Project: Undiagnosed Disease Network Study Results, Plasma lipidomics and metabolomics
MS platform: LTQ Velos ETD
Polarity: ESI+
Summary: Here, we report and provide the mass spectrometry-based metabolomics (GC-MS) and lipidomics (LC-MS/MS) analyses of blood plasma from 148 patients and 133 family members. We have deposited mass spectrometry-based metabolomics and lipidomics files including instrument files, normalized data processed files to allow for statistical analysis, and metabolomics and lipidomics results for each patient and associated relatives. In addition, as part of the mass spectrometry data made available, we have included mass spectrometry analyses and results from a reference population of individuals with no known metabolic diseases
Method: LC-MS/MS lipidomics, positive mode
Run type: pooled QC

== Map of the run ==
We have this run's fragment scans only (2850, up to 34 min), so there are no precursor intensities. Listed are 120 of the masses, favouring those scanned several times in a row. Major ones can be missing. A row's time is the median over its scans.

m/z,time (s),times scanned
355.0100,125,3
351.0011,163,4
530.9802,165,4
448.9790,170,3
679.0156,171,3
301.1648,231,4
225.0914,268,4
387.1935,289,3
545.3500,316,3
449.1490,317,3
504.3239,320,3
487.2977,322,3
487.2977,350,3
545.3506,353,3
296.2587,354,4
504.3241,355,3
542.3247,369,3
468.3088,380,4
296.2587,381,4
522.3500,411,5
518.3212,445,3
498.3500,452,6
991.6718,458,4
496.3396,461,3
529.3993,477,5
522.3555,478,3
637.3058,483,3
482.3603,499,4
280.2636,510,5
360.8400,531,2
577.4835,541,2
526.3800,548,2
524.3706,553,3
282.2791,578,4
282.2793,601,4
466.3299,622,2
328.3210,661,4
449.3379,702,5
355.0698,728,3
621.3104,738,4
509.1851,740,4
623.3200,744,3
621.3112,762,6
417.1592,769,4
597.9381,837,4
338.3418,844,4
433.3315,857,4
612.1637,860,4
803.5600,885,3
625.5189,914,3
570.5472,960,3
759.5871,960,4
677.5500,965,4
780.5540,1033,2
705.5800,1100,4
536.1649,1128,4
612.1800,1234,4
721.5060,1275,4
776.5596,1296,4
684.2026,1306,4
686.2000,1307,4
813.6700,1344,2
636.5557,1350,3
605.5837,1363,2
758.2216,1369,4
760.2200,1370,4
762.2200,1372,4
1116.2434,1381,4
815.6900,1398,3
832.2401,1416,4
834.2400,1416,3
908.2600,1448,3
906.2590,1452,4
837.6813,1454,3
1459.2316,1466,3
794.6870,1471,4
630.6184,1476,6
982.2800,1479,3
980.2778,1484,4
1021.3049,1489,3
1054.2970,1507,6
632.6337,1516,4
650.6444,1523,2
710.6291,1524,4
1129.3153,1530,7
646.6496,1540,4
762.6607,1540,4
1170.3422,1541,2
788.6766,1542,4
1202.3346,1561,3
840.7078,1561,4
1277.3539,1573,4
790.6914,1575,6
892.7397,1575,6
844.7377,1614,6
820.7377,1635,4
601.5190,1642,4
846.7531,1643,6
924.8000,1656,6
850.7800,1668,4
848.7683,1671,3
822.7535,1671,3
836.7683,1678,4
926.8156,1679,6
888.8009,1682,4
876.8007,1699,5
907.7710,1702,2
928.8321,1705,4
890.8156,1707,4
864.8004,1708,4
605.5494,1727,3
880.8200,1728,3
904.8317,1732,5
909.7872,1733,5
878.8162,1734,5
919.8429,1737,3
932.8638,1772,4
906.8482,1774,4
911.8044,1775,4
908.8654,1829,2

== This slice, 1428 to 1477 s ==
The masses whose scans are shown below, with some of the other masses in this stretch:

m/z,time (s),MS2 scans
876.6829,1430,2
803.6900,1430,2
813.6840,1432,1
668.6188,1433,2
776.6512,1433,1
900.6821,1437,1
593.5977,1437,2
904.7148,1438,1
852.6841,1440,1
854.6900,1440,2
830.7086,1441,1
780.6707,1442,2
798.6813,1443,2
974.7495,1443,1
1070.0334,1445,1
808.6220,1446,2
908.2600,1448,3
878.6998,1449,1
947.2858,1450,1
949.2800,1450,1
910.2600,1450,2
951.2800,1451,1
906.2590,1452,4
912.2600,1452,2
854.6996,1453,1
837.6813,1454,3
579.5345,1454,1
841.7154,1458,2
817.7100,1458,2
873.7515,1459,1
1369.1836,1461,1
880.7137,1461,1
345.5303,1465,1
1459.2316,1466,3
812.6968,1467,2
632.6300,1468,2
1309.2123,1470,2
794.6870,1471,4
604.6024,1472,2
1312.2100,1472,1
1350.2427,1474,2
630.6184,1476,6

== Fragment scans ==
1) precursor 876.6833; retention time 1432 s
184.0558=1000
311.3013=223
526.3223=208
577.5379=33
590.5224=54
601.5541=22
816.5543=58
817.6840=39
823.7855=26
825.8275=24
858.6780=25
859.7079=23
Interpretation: Tentative composition C52H95NO7P+. This scan alone may not settle the call. Some main peaks are unassigned, so the spectrum may be mixed.

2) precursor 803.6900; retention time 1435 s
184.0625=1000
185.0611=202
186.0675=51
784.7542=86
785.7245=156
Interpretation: Tentative composition C46H94N2O6P+. The selected precursor is its M+2 isotope peak.

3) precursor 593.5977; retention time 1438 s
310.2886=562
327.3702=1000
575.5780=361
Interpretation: The ion is C38H77N2O2+. This scan alone may not settle the call.

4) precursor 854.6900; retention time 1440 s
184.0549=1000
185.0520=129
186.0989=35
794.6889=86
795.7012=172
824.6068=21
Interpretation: Tentative composition C50H95NO7P+. The selected precursor is its M+2 isotope peak.

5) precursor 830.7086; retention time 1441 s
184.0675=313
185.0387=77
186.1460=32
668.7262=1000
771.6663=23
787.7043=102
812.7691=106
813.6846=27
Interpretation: Tentative composition C47H97N3O6P+. Another ion of the same compound would help confirm this.

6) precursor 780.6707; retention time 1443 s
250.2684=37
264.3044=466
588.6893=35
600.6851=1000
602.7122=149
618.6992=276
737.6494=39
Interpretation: The ion is C47H90NO7+. This scan alone may not settle the call. Some main peaks are unassigned, so the spectrum may be mixed.

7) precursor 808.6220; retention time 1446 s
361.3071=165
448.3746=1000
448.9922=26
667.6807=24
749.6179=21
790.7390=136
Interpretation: The ion is C47H87NO7P+. This scan alone may not settle the call.

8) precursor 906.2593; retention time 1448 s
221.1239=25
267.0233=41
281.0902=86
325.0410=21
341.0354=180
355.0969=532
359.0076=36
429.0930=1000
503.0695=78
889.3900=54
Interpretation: Likely siloxane background ion. This scan alone may not settle the call.

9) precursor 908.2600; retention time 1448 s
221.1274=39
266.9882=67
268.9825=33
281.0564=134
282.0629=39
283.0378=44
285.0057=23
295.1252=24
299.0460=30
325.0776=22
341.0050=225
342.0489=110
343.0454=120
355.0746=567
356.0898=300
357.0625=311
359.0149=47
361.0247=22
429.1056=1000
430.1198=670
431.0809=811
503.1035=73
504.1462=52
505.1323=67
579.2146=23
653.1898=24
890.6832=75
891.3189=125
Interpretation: Likely siloxane background ion. This scan alone may not settle the call.

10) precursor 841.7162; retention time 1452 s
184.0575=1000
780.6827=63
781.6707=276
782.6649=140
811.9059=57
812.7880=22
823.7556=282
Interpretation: Tentative composition C49H98N2O6P+. This scan alone may not settle the call. Some main peaks are unassigned, so the spectrum may be mixed.

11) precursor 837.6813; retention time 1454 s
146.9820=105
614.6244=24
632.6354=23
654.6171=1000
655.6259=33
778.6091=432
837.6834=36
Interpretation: Probably SM 42:1;O2, C47H95N2O6P, as [M+Na]+.
Fragment ions:
m/z 837.6834 C47H95N2NaO6P+ (precursor)
m/z 778.6091 C44H86NNaO6P+ (C3H9N lost)
m/z 146.9820 C2H5NaO4P+

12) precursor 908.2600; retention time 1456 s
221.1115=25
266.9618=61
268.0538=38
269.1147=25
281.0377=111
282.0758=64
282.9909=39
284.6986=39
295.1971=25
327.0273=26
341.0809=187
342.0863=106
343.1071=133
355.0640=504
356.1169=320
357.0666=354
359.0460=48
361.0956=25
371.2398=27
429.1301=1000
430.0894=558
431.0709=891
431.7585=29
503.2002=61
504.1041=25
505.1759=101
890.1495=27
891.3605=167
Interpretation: Likely siloxane background ion. This scan alone may not settle the call.

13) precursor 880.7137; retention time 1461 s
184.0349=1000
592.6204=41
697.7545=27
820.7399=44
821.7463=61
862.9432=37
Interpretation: Tentative composition C52H99NO7P+. This scan alone may not settle the call.

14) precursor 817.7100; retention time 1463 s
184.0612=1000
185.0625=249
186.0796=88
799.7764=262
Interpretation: Tentative composition C47H96N2O6P+. The selected precursor is its M+2 isotope peak.

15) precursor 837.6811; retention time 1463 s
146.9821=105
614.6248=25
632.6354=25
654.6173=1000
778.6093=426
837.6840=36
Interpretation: Probably SM 42:1;O2, C47H95N2O6P, as [M+Na]+.
Fragment ions:
m/z 837.6840 C47H95N2NaO6P+ (precursor)
m/z 778.6093 C44H86NNaO6P+ (C3H9N lost)
m/z 146.9821 C2H5NaO4P+

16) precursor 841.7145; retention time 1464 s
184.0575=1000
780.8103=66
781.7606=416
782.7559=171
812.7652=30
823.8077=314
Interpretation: Tentative composition C49H98N2O6P+. This scan alone may not settle the call. Some main peaks are unassigned, so the spectrum may be mixed.

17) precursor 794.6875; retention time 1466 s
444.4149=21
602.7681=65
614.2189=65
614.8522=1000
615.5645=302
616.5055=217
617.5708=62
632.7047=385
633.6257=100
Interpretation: The ion is C48H92NO7+. This scan alone may not settle the call. Some main peaks are unassigned, so the spectrum may be mixed.

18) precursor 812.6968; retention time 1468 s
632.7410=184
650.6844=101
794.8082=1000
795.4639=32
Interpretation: Tentative composition C48H94NO8+. Some main peaks are unassigned, so the spectrum may be mixed.

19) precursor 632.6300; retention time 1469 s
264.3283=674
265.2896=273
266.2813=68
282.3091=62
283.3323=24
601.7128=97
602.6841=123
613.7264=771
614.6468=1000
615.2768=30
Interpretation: Likely inorganic or metal-containing ion.

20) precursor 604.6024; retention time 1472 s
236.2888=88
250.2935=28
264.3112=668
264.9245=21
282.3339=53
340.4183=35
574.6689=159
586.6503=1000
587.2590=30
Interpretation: Likely inorganic or metal-containing ion.

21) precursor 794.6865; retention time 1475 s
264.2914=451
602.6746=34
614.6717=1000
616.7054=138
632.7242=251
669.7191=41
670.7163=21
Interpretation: Likely formula C48H93NO8 ([M+H-H2O]+, ion C48H92NO7+). Class: Sphingolipids. This scan alone may not settle the call.

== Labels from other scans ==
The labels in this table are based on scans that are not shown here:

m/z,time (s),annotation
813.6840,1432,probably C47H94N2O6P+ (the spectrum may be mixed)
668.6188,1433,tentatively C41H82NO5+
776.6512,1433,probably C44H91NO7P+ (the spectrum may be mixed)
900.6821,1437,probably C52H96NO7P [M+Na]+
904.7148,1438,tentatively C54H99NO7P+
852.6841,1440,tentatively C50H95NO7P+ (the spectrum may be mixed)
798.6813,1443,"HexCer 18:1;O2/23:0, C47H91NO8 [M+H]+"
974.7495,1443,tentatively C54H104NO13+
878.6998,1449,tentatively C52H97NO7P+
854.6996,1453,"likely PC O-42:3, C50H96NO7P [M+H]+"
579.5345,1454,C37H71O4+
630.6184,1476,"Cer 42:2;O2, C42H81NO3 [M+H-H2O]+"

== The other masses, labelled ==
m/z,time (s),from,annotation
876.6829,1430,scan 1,tentatively C52H95NO7P+ (the spectrum may be mixed)
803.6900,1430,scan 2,perhaps an isotope peak of C46H94N2O6P+
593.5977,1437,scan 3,probably C38H77N2O2+
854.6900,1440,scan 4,perhaps an isotope peak of C50H95NO7P+
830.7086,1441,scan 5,tentatively C47H97N3O6P+
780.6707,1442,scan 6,probably C47H90NO7+ (the spectrum may be mixed)
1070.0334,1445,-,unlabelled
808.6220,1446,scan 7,probably C47H87NO7P+
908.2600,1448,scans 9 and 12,probably a siloxane background ion
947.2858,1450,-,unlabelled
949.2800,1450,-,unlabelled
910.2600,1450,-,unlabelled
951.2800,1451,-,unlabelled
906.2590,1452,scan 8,probably a siloxane background ion
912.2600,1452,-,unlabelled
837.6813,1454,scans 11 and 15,"likely SM 42:1;O2, C47H95N2O6P [M+Na]+"
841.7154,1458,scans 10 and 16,tentatively C49H98N2O6P+ (the spectrum may be mixed)
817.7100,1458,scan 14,perhaps an isotope peak of C47H96N2O6P+
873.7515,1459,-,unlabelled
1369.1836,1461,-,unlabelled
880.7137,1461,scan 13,tentatively C52H99NO7P+
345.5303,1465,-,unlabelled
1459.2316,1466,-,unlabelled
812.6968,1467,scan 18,tentatively C48H94NO8+ (the spectrum may be mixed)
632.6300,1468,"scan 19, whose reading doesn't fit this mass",unlabelled
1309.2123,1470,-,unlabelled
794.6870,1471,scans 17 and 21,probably C48H93NO8 [M+H-H2O]+
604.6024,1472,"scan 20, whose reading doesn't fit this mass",unlabelled
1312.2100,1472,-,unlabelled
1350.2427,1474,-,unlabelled